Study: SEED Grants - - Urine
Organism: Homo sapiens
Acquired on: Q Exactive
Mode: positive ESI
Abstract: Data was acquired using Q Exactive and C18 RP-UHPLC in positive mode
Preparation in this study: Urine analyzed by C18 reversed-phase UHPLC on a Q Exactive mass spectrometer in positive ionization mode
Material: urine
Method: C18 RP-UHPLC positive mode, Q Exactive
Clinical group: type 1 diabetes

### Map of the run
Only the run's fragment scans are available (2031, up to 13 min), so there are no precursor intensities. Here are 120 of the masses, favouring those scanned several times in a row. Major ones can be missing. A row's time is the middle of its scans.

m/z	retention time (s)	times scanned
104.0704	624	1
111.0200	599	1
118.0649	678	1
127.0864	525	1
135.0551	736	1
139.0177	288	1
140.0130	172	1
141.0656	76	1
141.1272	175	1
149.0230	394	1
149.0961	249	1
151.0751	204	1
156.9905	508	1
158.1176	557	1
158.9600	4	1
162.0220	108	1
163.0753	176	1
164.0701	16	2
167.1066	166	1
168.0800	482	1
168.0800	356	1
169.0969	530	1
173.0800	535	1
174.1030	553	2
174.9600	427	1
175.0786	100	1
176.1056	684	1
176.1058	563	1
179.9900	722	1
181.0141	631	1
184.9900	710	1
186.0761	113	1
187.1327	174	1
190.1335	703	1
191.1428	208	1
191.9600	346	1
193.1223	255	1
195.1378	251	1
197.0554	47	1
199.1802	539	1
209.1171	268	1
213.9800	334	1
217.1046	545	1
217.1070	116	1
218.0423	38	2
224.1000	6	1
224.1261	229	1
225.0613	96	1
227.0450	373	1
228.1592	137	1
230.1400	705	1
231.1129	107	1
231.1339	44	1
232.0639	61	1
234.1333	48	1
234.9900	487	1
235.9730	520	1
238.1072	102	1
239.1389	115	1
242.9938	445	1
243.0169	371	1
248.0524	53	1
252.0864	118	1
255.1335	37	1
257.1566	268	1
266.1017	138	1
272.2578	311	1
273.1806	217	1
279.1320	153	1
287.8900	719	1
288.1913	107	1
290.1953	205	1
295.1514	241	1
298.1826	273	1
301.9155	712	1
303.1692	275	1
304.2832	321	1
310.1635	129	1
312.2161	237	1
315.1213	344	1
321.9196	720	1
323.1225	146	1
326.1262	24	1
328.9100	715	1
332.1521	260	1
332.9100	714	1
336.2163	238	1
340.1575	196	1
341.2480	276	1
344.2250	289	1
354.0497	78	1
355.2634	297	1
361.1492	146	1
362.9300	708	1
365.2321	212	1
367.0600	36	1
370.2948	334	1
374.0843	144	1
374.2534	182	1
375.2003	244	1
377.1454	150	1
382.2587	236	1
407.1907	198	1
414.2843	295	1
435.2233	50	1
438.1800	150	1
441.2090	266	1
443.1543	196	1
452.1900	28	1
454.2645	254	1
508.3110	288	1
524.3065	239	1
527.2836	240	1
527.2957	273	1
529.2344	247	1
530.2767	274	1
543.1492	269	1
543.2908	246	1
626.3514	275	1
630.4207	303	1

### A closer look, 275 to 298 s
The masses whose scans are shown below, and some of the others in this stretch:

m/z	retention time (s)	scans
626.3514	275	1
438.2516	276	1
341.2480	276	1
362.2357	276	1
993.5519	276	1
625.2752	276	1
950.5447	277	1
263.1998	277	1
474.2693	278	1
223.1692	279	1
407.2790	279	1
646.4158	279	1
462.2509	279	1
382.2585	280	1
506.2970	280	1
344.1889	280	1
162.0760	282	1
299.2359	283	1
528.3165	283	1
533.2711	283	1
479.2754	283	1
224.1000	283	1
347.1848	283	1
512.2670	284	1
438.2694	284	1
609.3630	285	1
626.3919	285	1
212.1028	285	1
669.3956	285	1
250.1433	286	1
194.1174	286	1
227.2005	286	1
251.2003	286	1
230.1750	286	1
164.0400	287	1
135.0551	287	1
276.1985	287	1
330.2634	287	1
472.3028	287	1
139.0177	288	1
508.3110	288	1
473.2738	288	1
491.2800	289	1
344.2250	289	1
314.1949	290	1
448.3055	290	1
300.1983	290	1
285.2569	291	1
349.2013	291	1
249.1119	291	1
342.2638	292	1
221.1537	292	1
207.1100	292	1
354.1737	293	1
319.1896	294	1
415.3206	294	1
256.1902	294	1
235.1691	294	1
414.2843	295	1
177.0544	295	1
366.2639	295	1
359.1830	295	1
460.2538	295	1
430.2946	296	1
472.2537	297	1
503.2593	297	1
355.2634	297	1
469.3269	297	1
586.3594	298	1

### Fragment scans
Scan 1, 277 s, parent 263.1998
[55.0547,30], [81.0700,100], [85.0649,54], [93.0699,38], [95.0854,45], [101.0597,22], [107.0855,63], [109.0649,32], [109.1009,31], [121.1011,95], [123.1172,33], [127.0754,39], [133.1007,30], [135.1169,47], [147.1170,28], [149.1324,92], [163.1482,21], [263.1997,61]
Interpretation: The ion is C17H27O2+.
Annotated peaks: m/z 263.1997 C17H27O2+ (precursor); m/z 163.1482 C12H19+; m/z 149.1324 C11H17+; m/z 147.1170 C11H15+; m/z 135.1169 C10H15+; m/z 133.1007 C10H13+; m/z 127.0754 C7H11O2+; m/z 123.1172 C9H15+; m/z 121.1011 C9H13+; m/z 109.1009 C8H13+; m/z 109.0649 C7H9O+; m/z 107.0855 C8H11+; m/z 101.0597 C5H9O2+; m/z 95.0854 C7H11+; m/z 93.0699 C7H9+; m/z 85.0649 C5H9O+; m/z 81.0700 C6H9+; m/z 55.0547 C4H7+

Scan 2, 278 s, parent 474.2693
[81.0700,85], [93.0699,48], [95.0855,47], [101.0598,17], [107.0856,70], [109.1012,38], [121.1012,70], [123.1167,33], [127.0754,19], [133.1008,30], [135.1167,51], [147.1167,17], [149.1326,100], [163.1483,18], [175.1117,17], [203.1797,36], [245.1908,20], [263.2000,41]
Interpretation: Ion C23H40NO9+, likely [M+NH4]+ of C23H36O9; structure open.
Annotated peaks: m/z 263.2000 C17H27O2+; m/z 245.1908 C17H25O+; m/z 203.1797 C15H23+; m/z 175.1117 C12H15O+; m/z 163.1483 C12H19+; m/z 149.1326 C11H17+; m/z 147.1167 C11H15+; m/z 135.1167 C10H15+; m/z 133.1008 C10H13+; m/z 127.0754 C7H11O2+; m/z 123.1167 C9H15+; m/z 121.1012 C9H13+; m/z 109.1012 C8H13+; m/z 107.0856 C8H11+; m/z 101.0598 C5H9O2+; m/z 95.0855 C7H11+; m/z 93.0699 C7H9+; m/z 81.0700 C6H9+

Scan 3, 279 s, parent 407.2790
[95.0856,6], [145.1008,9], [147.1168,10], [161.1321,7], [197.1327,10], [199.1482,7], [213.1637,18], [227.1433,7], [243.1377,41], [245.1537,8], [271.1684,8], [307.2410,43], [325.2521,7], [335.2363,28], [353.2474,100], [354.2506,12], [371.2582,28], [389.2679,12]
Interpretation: 3-alpha-7-beta-12-keto, C24H38O5, [M+H]+, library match (level 2). SMILES CC(CCC(=O)O)C1CCC2C3C(O)CC4CC(O)CCC4(C)C3CC(=O)C12C. Class: Lipids and lipid-like molecules / Steroids and steroid derivatives.
Annotated peaks: m/z 389.2679 C24H37O4+; m/z 371.2582 C24H35O3+; m/z 353.2474 C24H33O2+; m/z 335.2363 C24H31O+; m/z 325.2521 C23H33O+; m/z 307.2410 C23H31+; m/z 245.1537 C16H21O2+; m/z 213.1637 C16H21+; m/z 199.1482 C15H19+; m/z 197.1327 C15H17+; m/z 161.1321 C12H17+; m/z 147.1168 C11H15+; m/z 145.1008 C11H13+; m/z 95.0856 C7H11+

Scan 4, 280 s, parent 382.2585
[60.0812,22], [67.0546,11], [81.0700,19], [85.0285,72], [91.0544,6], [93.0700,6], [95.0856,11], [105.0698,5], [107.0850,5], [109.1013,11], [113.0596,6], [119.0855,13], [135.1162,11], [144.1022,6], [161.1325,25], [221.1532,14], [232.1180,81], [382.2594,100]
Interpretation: Lipid: CAR 14:3;O (C21H35NO5, [M+H]+).
Annotated peaks: m/z 382.2594 C21H36NO5+ (precursor); m/z 232.1180 C10H18NO5+; m/z 221.1532 C14H21O2+; m/z 161.1325 C12H17+; m/z 144.1022 C7H14NO2+; m/z 135.1162 C10H15+; m/z 119.0855 C9H11+; m/z 113.0596 C6H9O2+; m/z 109.1013 C8H13+; m/z 107.0850 C8H11+; m/z 105.0698 C8H9+; m/z 95.0856 C7H11+; m/z 93.0700 C7H9+; m/z 91.0544 C7H7+; m/z 85.0285 C4H5O2+; m/z 81.0700 C6H9+; m/z 67.0546 C5H7+; m/z 60.0812 C3H10N+

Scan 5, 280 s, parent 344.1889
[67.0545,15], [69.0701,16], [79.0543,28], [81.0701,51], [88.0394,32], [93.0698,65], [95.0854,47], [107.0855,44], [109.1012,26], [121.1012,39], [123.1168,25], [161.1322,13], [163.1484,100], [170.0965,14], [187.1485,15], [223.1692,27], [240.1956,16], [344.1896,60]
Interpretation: Best ion formula, uncertain: C17H30NO4S+.
Annotated peaks: m/z 344.1896 C17H30NO4S+ (precursor); m/z 240.1956 C14H26NO2+; m/z 223.1692 C14H23O2+; m/z 187.1485 C14H19+; m/z 170.0965 C12H12N+; m/z 163.1484 C12H19+; m/z 161.1322 C12H17+; m/z 123.1168 C9H15+; m/z 121.1012 C9H13+; m/z 109.1012 C8H13+; m/z 107.0855 C8H11+; m/z 95.0854 C7H11+; m/z 93.0698 C7H9+; m/z 88.0394 C3H6NO2+; m/z 81.0701 C6H9+; m/z 79.0543 C6H7+; m/z 69.0701 C5H9+; m/z 67.0545 C5H7+

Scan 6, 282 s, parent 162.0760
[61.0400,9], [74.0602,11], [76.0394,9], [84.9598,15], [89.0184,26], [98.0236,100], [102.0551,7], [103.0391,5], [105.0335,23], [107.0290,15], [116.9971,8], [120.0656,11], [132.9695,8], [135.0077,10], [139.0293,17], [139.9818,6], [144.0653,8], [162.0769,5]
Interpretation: Ion C6H12NO4+, likely [M+H]+ of C6H11NO4; structure open.
Ranked candidates for C6H11NO4 [M+H]+: N-acetyl-threonine, CC(=O)NC(C(=O)O)C(C)O (0.06); 3-hydroxybutyroyl glycine, CC(O)CC(=O)NCC(=O)O (0.04); something else (0.90)
Annotated peaks: m/z 162.0769 C6H12NO4+ (precursor); m/z 144.0653 C6H10NO3+; m/z 120.0656 C4H10NO3+; m/z 103.0391 C4H7O3+; m/z 102.0551 C4H8NO2+; m/z 98.0236 C4H4NO2+; m/z 76.0394 C2H6NO2+; m/z 74.0602 C3H8NO+

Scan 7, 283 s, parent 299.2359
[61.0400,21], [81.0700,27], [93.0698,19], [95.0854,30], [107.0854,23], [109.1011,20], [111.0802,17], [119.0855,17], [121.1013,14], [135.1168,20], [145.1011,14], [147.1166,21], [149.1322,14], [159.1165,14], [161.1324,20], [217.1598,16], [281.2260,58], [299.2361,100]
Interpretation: The ion is C21H31O+. Class: Steroids and steroid derivatives.
Annotated peaks: m/z 299.2361 C21H31O+ (precursor); m/z 281.2260 C21H29+; m/z 161.1324 C12H17+; m/z 159.1165 C12H15+; m/z 149.1322 C11H17+; m/z 147.1166 C11H15+; m/z 145.1011 C11H13+; m/z 135.1168 C10H15+; m/z 121.1013 C9H13+; m/z 119.0855 C9H11+; m/z 111.0802 C7H11O+; m/z 109.1011 C8H13+; m/z 107.0854 C8H11+; m/z 95.0854 C7H11+; m/z 93.0698 C7H9+; m/z 81.0700 C6H9+

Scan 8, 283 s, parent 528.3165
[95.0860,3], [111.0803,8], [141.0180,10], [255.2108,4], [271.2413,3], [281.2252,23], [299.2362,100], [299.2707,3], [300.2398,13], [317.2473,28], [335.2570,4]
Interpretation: [M+NH4]+ of C27H42O9; a weak lead is 17alpha-hydroxypregnanolone glucuronide, CC(=O)C1(O)CCC2C3CCC4CC(OC5OC(C(=O)O)C(O)C(O)C5O)CCC4(C)C3CCC21C or something close to it. Class: Steroids and steroid derivatives.
Ranked candidates for C27H42O9 [M+NH4]+: 17alpha-hydroxypregnanolone glucuronide, CC(=O)C1(O)CCC2C3CCC4CC(OC5OC(C(=O)O)C(O)C(O)C5O)CCC4(C)C3CCC21C (0.41); CC12CCC(OC3OC(C(=O)O)C(O)C(O)C3O)CC1CCC1C2CCC2(C)C(C(=O)CO)CCC12 (0.03); CC12CCC(O)CC1CCC1C2CCC2(C)C(C(=O)COC3OC(C(=O)O)C(O)C(O)C3O)CCC12 (0.03); something else (0.53)
Annotated peaks: m/z 335.2570 C21H35O3+; m/z 317.2473 C21H33O2+; m/z 299.2362 C21H31O+; m/z 281.2252 C21H29+; m/z 255.2108 C19H27+; m/z 141.0180 C6H5O4+; m/z 111.0803 C7H11O+

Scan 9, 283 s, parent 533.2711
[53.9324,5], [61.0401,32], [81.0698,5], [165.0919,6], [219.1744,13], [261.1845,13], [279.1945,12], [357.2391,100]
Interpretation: Comes out with scan 8, and together they fit one molecule, C27H42O9, as [M+NH4]+ there and [M+Na]+ here. That would make the ion C27H42NaO9+.
Annotated peaks: m/z 357.2391 C21H34NaO3+; m/z 279.1945 C17H27O3+; m/z 261.1845 C17H25O2+; m/z 219.1744 C15H23O+; m/z 81.0698 C6H9+

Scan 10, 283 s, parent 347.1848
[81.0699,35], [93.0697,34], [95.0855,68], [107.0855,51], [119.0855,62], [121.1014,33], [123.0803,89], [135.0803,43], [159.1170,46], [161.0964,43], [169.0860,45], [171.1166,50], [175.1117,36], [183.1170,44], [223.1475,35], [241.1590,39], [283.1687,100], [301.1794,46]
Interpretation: The ion is C20H27O5+.
Annotated peaks: m/z 301.1794 C19H25O3+; m/z 283.1687 C19H23O2+; m/z 241.1590 C17H21O+; m/z 223.1475 C17H19+; m/z 183.1170 C14H15+; m/z 175.1117 C12H15O+; m/z 171.1166 C13H15+; m/z 169.0860 C9H13O3+; m/z 161.0964 C11H13O+; m/z 159.1170 C12H15+; m/z 135.0803 C9H11O+; m/z 123.0803 C8H11O+; m/z 121.1014 C9H13+; m/z 119.0855 C9H11+; m/z 107.0855 C8H11+; m/z 95.0855 C7H11+; m/z 93.0697 C7H9+; m/z 81.0699 C6H9+

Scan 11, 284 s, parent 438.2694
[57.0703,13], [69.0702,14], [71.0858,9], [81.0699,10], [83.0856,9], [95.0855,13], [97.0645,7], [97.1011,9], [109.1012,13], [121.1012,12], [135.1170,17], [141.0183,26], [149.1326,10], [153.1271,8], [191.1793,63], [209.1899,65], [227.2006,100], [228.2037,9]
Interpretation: Ion C20H40NO9+, likely [M+NH4]+ of C20H36O9; structure open. Class: Fatty Acyls.
Annotated peaks: m/z 227.2006 C14H27O2+; m/z 209.1899 C14H25O+; m/z 191.1793 C14H23+; m/z 153.1271 C10H17O+; m/z 149.1326 C11H17+; m/z 141.0183 C6H5O4+; m/z 135.1170 C10H15+; m/z 121.1012 C9H13+; m/z 109.1012 C8H13+; m/z 97.1011 C7H13+; m/z 97.0645 C6H9O+; m/z 95.0855 C7H11+; m/z 83.0856 C6H11+; m/z 81.0699 C6H9+; m/z 71.0858 C5H11+; m/z 69.0702 C5H9+; m/z 57.0703 C4H9+

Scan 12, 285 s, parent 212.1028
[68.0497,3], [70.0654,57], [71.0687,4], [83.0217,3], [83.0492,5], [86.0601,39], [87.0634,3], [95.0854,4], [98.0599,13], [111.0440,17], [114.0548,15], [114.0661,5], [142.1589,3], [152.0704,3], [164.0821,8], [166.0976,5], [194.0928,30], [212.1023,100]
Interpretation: The ion is C9H14N3O3+.
Annotated peaks: m/z 212.1023 C9H14N3O3+ (precursor); m/z 194.0928 C9H12N3O2+; m/z 166.0976 C8H12N3O+; m/z 164.0821 C8H10N3O+; m/z 152.0704 C8H10NO2+; m/z 114.0661 C4H8N3O+; m/z 114.0548 C5H8NO2+; m/z 111.0440 C6H7O2+; m/z 98.0599 C5H8NO+; m/z 95.0854 C7H11+; m/z 86.0601 C4H8NO+; m/z 83.0492 C5H7O+; m/z 70.0654 C4H8N+; m/z 68.0497 C4H6N+

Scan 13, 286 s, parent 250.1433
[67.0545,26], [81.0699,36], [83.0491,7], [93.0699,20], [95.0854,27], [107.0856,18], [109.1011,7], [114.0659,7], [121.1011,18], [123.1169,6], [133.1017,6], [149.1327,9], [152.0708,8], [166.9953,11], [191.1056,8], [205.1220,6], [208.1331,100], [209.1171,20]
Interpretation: The ion is C14H20NO3+.
Annotated peaks: m/z 209.1171 C12H17O3+; m/z 208.1331 C12H18NO2+; m/z 205.1220 C13H17O2+; m/z 191.1056 C12H15O2+; m/z 152.0708 C8H10NO2+; m/z 149.1327 C11H17+; m/z 133.1017 C10H13+; m/z 123.1169 C9H15+; m/z 121.1011 C9H13+; m/z 109.1011 C8H13+; m/z 107.0856 C8H11+; m/z 95.0854 C7H11+; m/z 93.0699 C7H9+; m/z 83.0491 C5H7O+; m/z 81.0699 C6H9+; m/z 67.0545 C5H7+

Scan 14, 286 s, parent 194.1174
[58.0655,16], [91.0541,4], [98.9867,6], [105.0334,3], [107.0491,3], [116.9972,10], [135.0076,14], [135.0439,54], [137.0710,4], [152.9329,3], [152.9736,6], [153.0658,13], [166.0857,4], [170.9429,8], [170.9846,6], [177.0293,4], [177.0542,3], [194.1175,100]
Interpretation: The ion is C11H16NO2+.
Annotated peaks: m/z 194.1175 C11H16NO2+ (precursor); m/z 166.0857 C9H12NO2+; m/z 135.0439 C8H7O2+; m/z 107.0491 C7H7O+; m/z 105.0334 C7H5O+; m/z 91.0541 C7H7+; m/z 58.0655 C3H8N+

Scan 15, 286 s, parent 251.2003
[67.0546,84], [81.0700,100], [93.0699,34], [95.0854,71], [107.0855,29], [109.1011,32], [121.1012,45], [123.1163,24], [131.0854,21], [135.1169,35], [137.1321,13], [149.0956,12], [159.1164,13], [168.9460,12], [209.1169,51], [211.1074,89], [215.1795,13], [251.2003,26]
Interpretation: The ion is C16H27O2+. Class: Fatty Acyls.
Annotated peaks: m/z 251.2003 C16H27O2+ (precursor); m/z 215.1795 C16H23+; m/z 149.0956 C10H13O+; m/z 137.1321 C10H17+; m/z 135.1169 C10H15+; m/z 131.0854 C10H11+; m/z 123.1163 C9H15+; m/z 121.1012 C9H13+; m/z 109.1011 C8H13+; m/z 107.0855 C8H11+; m/z 95.0854 C7H11+; m/z 93.0699 C7H9+; m/z 81.0700 C6H9+; m/z 67.0546 C5H7+

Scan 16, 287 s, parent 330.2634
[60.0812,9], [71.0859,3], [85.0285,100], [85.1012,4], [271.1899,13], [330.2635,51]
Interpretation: CAR 11:0, C18H35NO4, [M+H]+; acylcarnitine by its class-specific fragments.
Annotated peaks: m/z 330.2635 C18H36NO4+ (precursor); m/z 271.1899 C15H27O4+; m/z 85.1012 C6H13+; m/z 85.0285 C4H5O2+; m/z 60.0812 C3H10N+

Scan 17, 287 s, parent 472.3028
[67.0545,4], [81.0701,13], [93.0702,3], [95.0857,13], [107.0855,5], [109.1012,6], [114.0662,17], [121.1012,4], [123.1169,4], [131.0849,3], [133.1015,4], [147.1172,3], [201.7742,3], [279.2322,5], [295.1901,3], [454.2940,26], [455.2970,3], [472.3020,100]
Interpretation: Ion C26H43NNaO5+, likely [M+Na]+ of C26H43NO5; structure open.
Annotated peaks: m/z 472.3020 C26H43NNaO5+ (precursor); m/z 454.2940 C26H41NNaO4+; m/z 295.1901 C17H27O4+; m/z 279.2322 C18H31O2+; m/z 147.1172 C11H15+; m/z 133.1015 C10H13+; m/z 131.0849 C10H11+; m/z 123.1169 C9H15+; m/z 121.1012 C9H13+; m/z 109.1012 C8H13+; m/z 107.0855 C8H11+; m/z 95.0857 C7H11+; m/z 93.0702 C7H9+; m/z 81.0701 C6H9+; m/z 67.0545 C5H7+

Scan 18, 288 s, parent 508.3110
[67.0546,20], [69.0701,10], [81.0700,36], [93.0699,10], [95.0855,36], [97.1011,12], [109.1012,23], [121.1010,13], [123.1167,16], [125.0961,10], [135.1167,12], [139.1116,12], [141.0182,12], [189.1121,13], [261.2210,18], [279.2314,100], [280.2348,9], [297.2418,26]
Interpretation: Ion C24H46NO10+, likely [M+NH4]+ of C24H42O10; structure open. Class: Fatty Acyls.
Ranked candidates for C24H42O10 [M+NH4]+: 12-Hydroxy-13-O-glucuronoside-octadec-9Z-enoate, CCCCCC(O)C(CC=CCCCCCCCC(=O)O)OC1OC(C(=O)O)C(O)C(O)C1O (0.11); 12-O-Glucuronoside-13-hydroxyoctadec-9Z-enoate, CCCCCC(OC1OC(C(=O)O)C(O)C(O)C1O)C(O)CC=CCCCCCCCC(=O)O (0.11); 9-Hydroxy-10-O-glucuronoside-12Z-octadecenoate, CCCCCC=CCC(OC1OC(C(=O)O)C(O)C(O)C1O)C(O)CCCCCCCC(=O)O (0.06); 10-Hydroxy-octadec-12Z-enoate-9-glucuronide, CCCCCC=CCC(O)C(CCCCCCCC(=O)O)OC1OC(C(=O)O)C(O)C(O)C1O (0.04); something else (0.68)
Annotated peaks: m/z 297.2418 C18H33O3+; m/z 279.2314 C18H31O2+; m/z 261.2210 C18H29O+; m/z 189.1121 C9H17O4+; m/z 141.0182 C6H5O4+; m/z 139.1116 C9H15O+; m/z 135.1167 C10H15+; m/z 125.0961 C8H13O+; m/z 123.1167 C9H15+; m/z 121.1010 C9H13+; m/z 109.1012 C8H13+; m/z 97.1011 C7H13+; m/z 95.0855 C7H11+; m/z 93.0699 C7H9+; m/z 81.0700 C6H9+; m/z 69.0701 C5H9+; m/z 67.0546 C5H7+

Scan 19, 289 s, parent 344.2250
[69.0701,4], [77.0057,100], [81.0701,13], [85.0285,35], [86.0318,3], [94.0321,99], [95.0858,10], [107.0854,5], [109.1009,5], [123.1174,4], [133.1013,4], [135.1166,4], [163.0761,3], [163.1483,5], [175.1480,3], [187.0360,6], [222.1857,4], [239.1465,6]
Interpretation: The ion is C18H34NO3S+.
Annotated peaks: m/z 239.1465 C14H23OS+; m/z 222.1857 C14H24NO+; m/z 163.1483 C12H19+; m/z 109.1009 C8H13+; m/z 107.0854 C8H11+; m/z 95.0858 C7H11+; m/z 94.0321 C2H8NOS+; m/z 85.0285 C4H5O2+; m/z 81.0701 C6H9+; m/z 77.0057 C2H5OS+

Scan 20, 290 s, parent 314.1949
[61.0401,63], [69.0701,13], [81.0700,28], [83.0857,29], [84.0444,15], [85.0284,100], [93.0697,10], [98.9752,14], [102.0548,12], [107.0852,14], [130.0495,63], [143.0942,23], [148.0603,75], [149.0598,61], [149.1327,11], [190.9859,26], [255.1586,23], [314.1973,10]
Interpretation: Lipid: CAR 9:2;O (C16H27NO5, [M+H]+).
Annotated peaks: m/z 314.1973 C16H28NO5+ (precursor); m/z 255.1586 C14H23O4+; m/z 149.1327 C11H17+; m/z 149.0598 C9H9O2+; m/z 148.0603 C5H10NO4+; m/z 130.0495 C5H8NO3+; m/z 107.0852 C8H11+; m/z 102.0548 C4H8NO2+; m/z 93.0697 C7H9+; m/z 85.0284 C4H5O2+; m/z 84.0444 C4H6NO+; m/z 83.0857 C6H11+; m/z 81.0700 C6H9+; m/z 69.0701 C5H9+

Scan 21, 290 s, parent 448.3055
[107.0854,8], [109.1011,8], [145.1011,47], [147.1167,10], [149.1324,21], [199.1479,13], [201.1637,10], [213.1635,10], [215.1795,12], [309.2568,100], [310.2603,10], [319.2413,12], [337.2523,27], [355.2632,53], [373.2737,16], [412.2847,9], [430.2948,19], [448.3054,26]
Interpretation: The ion is C26H42NO5+. Class: Steroids and steroid derivatives.
Annotated peaks: m/z 448.3054 C26H42NO5+ (precursor); m/z 430.2948 C26H40NO4+; m/z 412.2847 C26H38NO3+; m/z 373.2737 C24H37O3+; m/z 355.2632 C24H35O2+; m/z 337.2523 C24H33O+; m/z 319.2413 C24H31+; m/z 309.2568 C23H33+; m/z 215.1795 C16H23+; m/z 213.1635 C16H21+; m/z 201.1637 C15H21+; m/z 199.1479 C15H19+; m/z 149.1324 C11H17+; m/z 147.1167 C11H15+; m/z 145.1011 C11H13+; m/z 109.1011 C8H13+; m/z 107.0854 C8H11+

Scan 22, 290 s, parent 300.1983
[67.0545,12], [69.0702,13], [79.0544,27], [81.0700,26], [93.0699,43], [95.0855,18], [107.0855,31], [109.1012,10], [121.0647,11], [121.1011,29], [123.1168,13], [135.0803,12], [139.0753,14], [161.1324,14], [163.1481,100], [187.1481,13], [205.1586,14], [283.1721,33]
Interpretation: The ion is C16H30NO2S+.
Annotated peaks: m/z 283.1721 C16H27O2S+; m/z 205.1586 C14H21O+; m/z 187.1481 C14H19+; m/z 163.1481 C12H19+; m/z 161.1324 C12H17+; m/z 139.0753 C8H11O2+; m/z 135.0803 C9H11O+; m/z 123.1168 C9H15+; m/z 121.1011 C9H13+; m/z 121.0647 C8H9O+; m/z 109.1012 C8H13+; m/z 107.0855 C8H11+; m/z 95.0855 C7H11+; m/z 93.0699 C7H9+; m/z 81.0700 C6H9+; m/z 79.0544 C6H7+; m/z 69.0702 C5H9+; m/z 67.0545 C5H7+

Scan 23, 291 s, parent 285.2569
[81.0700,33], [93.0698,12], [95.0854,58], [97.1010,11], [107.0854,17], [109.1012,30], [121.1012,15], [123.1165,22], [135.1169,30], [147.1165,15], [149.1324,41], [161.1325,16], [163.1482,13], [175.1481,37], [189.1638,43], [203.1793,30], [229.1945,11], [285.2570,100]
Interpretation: The ion is C21H33+. Class: Steroids and steroid derivatives.
Ranked candidates: pregnanediol, CC(O)C1CCC2C3CCC4CC(O)CCC4(C)C3CCC12C as [M+H-2H2O]+ (0.46); 5alpha-pregnene-3beta-ol, C=CC1CCC2C3CCC4CC(O)CCC4(C)C3CCC12C as [M+H-H2O]+ (0.04); something else (0.50)
Annotated peaks: m/z 285.2570 C21H33+ (precursor); m/z 229.1945 C17H25+; m/z 203.1793 C15H23+; m/z 189.1638 C14H21+; m/z 175.1481 C13H19+; m/z 163.1482 C12H19+; m/z 161.1325 C12H17+; m/z 149.1324 C11H17+; m/z 147.1165 C11H15+; m/z 135.1169 C10H15+; m/z 123.1165 C9H15+; m/z 121.1012 C9H13+; m/z 109.1012 C8H13+; m/z 107.0854 C8H11+; m/z 97.1010 C7H13+; m/z 95.0854 C7H11+; m/z 93.0698 C7H9+; m/z 81.0700 C6H9+

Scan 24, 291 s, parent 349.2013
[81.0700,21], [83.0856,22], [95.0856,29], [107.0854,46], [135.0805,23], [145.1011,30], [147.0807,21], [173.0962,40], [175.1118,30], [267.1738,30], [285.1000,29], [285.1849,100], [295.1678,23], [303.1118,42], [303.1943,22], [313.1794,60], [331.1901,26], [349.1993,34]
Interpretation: Ion C20H29O5+, likely [M+H]+ of C20H28O5; structure open.
Annotated peaks: m/z 349.1993 C20H29O5+ (precursor); m/z 331.1901 C20H27O4+; m/z 313.1794 C20H25O3+; m/z 303.1943 C19H27O3+; m/z 285.1849 C19H25O2+; m/z 267.1738 C19H23O+; m/z 175.1118 C12H15O+; m/z 173.0962 C12H13O+; m/z 147.0807 C10H11O+; m/z 145.1011 C11H13+; m/z 135.0805 C9H11O+; m/z 107.0854 C8H11+; m/z 95.0856 C7H11+; m/z 83.0856 C6H11+; m/z 81.0700 C6H9+

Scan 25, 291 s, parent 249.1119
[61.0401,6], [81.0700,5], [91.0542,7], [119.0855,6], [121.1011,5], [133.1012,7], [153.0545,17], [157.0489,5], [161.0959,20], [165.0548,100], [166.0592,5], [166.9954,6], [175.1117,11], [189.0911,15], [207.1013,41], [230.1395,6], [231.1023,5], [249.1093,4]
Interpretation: The ion is C14H17O4+.
Annotated peaks: m/z 249.1093 C14H17O4+ (precursor); m/z 231.1023 C14H15O3+; m/z 207.1013 C12H15O3+; m/z 189.0911 C12H13O2+; m/z 175.1117 C12H15O+; m/z 165.0548 C9H9O3+; m/z 161.0959 C11H13O+; m/z 157.0489 C7H9O4+; m/z 153.0545 C8H9O3+; m/z 133.1012 C10H13+; m/z 121.1011 C9H13+; m/z 119.0855 C9H11+; m/z 91.0542 C7H7+; m/z 81.0700 C6H9+

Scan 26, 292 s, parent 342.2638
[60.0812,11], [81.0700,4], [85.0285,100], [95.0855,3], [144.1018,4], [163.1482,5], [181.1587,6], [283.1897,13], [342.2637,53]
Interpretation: Level 3: CAR 12:1 | C19H35NO4 | [M+H]+. The chain is known only by its carbons and double bonds.
Annotated peaks: m/z 342.2637 C19H36NO4+ (precursor); m/z 283.1897 C16H27O4+; m/z 181.1587 C12H21O+; m/z 163.1482 C12H19+; m/z 85.0285 C4H5O2+; m/z 81.0700 C6H9+; m/z 60.0812 C3H10N+

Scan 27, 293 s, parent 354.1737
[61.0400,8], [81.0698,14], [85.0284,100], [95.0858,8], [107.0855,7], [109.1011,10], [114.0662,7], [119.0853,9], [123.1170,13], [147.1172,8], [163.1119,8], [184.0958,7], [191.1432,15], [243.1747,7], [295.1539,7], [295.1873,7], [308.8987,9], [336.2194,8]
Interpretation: Best ion formula, uncertain: C14H28NO9+. This spectrum alone may not be enough to confirm it.
Annotated peaks: m/z 191.1432 C13H19O+; m/z 184.0958 C9H14NO3+; m/z 163.1119 C11H15O+; m/z 147.1172 C11H15+; m/z 123.1170 C9H15+; m/z 119.0853 C9H11+; m/z 109.1011 C8H13+; m/z 107.0855 C8H11+; m/z 95.0858 C7H11+; m/z 85.0284 C4H5O2+; m/z 81.0698 C6H9+

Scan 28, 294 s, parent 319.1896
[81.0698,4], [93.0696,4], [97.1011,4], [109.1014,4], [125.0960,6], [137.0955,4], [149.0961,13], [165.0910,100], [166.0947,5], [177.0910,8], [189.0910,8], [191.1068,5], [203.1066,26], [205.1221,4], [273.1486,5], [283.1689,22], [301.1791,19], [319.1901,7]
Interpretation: The ion is C19H27O4+.
Annotated peaks: m/z 319.1901 C19H27O4+ (precursor); m/z 301.1791 C19H25O3+; m/z 283.1689 C19H23O2+; m/z 273.1486 C17H21O3+; m/z 205.1221 C13H17O2+; m/z 203.1066 C13H15O2+; m/z 191.1068 C12H15O2+; m/z 189.0910 C12H13O2+; m/z 177.0910 C11H13O2+; m/z 165.0910 C10H13O2+; m/z 149.0961 C10H13O+; m/z 137.0955 C9H13O+; m/z 125.0960 C8H13O+; m/z 109.1014 C8H13+; m/z 97.1011 C7H13+; m/z 81.0698 C6H9+

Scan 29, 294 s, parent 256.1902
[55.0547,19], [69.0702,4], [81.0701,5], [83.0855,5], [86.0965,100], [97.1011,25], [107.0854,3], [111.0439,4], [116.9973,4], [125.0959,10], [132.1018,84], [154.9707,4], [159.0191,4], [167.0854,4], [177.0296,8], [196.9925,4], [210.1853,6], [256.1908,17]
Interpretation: Ion C14H26NO3+, likely [M+H]+ of C14H25NO3; structure open. Class: Carboxylic acids and derivatives.
Annotated peaks: m/z 256.1908 C14H26NO3+ (precursor); m/z 210.1853 C13H24NO+; m/z 132.1018 C6H14NO2+; m/z 125.0959 C8H13O+; m/z 97.1011 C7H13+; m/z 86.0965 C5H12N+; m/z 83.0855 C6H11+; m/z 81.0701 C6H9+; m/z 69.0702 C5H9+; m/z 55.0547 C4H7+

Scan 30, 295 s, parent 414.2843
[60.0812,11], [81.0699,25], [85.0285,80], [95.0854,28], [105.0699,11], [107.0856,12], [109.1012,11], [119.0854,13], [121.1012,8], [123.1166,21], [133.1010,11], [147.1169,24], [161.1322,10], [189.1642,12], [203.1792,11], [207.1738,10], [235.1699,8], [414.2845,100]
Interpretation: CAR 15:2;O2, C22H39NO6, [M+H]+; acylcarnitine by its class-specific fragments.
Annotated peaks: m/z 414.2845 C22H40NO6+ (precursor); m/z 235.1699 C15H23O2+; m/z 207.1738 C14H23O+; m/z 203.1792 C15H23+; m/z 189.1642 C14H21+; m/z 161.1322 C12H17+; m/z 147.1169 C11H15+; m/z 133.1010 C10H13+; m/z 123.1166 C9H15+; m/z 121.1012 C9H13+; m/z 119.0854 C9H11+; m/z 109.1012 C8H13+; m/z 107.0856 C8H11+; m/z 105.0699 C8H9+; m/z 95.0854 C7H11+; m/z 85.0285 C4H5O2+; m/z 81.0699 C6H9+; m/z 60.0812 C3H10N+

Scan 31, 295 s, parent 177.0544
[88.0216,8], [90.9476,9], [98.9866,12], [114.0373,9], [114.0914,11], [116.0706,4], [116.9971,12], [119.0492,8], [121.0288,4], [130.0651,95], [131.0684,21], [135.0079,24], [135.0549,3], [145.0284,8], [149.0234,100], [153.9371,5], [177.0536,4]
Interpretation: Best ion formula, uncertain: C10H9O3+. Possibly formed in the source.

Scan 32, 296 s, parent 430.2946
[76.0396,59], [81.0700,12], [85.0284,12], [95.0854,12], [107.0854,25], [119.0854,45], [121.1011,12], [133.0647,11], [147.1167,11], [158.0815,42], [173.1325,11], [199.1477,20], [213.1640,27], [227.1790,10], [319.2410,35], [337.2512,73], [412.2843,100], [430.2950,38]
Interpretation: The ion is C26H40NO4+. Class: Steroids and steroid derivatives.
Annotated peaks: m/z 430.2950 C26H40NO4+ (precursor); m/z 412.2843 C26H38NO3+; m/z 337.2512 C24H33O+; m/z 319.2410 C24H31+; m/z 227.1790 C17H23+; m/z 213.1640 C16H21+; m/z 199.1477 C15H19+; m/z 173.1325 C13H17+; m/z 158.0815 C7H12NO3+; m/z 147.1167 C11H15+; m/z 133.0647 C9H9O+; m/z 121.1011 C9H13+; m/z 119.0854 C9H11+; m/z 107.0854 C8H11+; m/z 95.0854 C7H11+; m/z 85.0284 C4H5O2+; m/z 81.0700 C6H9+; m/z 76.0396 C2H6NO2+

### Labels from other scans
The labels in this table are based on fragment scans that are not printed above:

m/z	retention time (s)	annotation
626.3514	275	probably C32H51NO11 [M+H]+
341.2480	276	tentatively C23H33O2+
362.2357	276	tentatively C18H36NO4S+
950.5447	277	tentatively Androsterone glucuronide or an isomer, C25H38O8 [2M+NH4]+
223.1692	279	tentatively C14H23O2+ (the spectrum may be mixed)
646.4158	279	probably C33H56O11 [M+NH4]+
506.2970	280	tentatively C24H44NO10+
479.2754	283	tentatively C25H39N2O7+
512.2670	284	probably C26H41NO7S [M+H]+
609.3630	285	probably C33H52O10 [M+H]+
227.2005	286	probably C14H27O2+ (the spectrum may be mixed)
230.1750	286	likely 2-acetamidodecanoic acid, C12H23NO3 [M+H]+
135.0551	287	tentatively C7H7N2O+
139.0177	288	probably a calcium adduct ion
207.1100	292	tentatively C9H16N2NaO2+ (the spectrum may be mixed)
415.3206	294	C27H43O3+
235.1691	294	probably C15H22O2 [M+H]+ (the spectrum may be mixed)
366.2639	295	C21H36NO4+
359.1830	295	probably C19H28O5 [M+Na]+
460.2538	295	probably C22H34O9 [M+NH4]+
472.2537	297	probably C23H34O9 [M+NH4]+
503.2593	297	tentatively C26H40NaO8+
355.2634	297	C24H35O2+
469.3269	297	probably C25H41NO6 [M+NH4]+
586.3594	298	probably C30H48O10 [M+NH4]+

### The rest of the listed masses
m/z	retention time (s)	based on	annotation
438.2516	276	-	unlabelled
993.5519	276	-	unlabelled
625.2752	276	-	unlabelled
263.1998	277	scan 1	C17H27O2+
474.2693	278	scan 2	probably C23H36O9 [M+NH4]+
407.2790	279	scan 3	putatively 3-alpha-7-beta-12-keto, C24H38O5 [M+H]+
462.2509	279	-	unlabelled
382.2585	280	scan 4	CAR 14:3;O, C21H35NO5 [M+H]+
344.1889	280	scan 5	tentatively C17H30NO4S+
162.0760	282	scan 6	probably C6H11NO4 [M+H]+
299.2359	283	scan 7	C21H31O+
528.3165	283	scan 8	tentatively 17alpha-hydroxypregnanolone glucuronide or an isomer, C27H42O9 [M+NH4]+
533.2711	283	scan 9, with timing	probably [M+Na]+ of the molecule that gives 528.3165 (tentatively 17alpha-hydroxypregnanolone glucuronide or an isomer)
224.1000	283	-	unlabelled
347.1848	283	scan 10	C20H27O5+
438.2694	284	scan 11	probably C20H36O9 [M+NH4]+
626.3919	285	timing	probably [M+NH4]+ of the molecule that gives 609.3630 (C33H52O10)
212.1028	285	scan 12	C9H14N3O3+
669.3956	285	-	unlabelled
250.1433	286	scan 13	C14H20NO3+
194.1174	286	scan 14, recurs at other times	C11H16NO2+ (perhaps background, or a peak's tail)
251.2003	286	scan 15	C16H27O2+
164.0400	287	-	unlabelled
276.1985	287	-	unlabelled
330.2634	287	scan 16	CAR 11:0, C18H35NO4 [M+H]+
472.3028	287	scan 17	probably C26H43NO5 [M+Na]+
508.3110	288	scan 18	probably C24H42O10 [M+NH4]+
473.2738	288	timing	probably [M+H-H2O]+ of the molecule that gives 508.3110 (C24H42O10)
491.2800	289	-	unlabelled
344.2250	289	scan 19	C18H34NO3S+
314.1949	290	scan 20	CAR 9:2;O, C16H27NO5 [M+H]+
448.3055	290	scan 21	C26H42NO5+
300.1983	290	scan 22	C16H30NO2S+
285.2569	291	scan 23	C21H33+
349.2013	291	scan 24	probably C20H28O5 [M+H]+
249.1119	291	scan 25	C14H17O4+
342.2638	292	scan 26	CAR 12:1, C19H35NO4 [M+H]+
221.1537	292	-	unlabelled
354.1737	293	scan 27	tentatively C14H28NO9+
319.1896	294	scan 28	C19H27O4+
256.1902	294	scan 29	probably C14H25NO3 [M+H]+
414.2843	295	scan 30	CAR 15:2;O2, C22H39NO6 [M+H]+
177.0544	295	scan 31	tentatively C10H9O3+
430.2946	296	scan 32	C26H40NO4+

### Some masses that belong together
- At 283 s, 2 masses probably come from one molecule, tentatively 17alpha-hydroxypregnanolone glucuronide or an isomer (C27H42O9): 528.3165 [M+NH4]+ and 533.2711 [M+Na]+.
- At 285 s, 2 masses probably come from one molecule, C33H52O10: 609.3630 [M+H]+ and 626.3919 [M+NH4]+.
- At 288 s, 2 masses probably come from one molecule, C24H42O10: 508.3110 [M+NH4]+ and 473.2738 [M+H-H2O]+.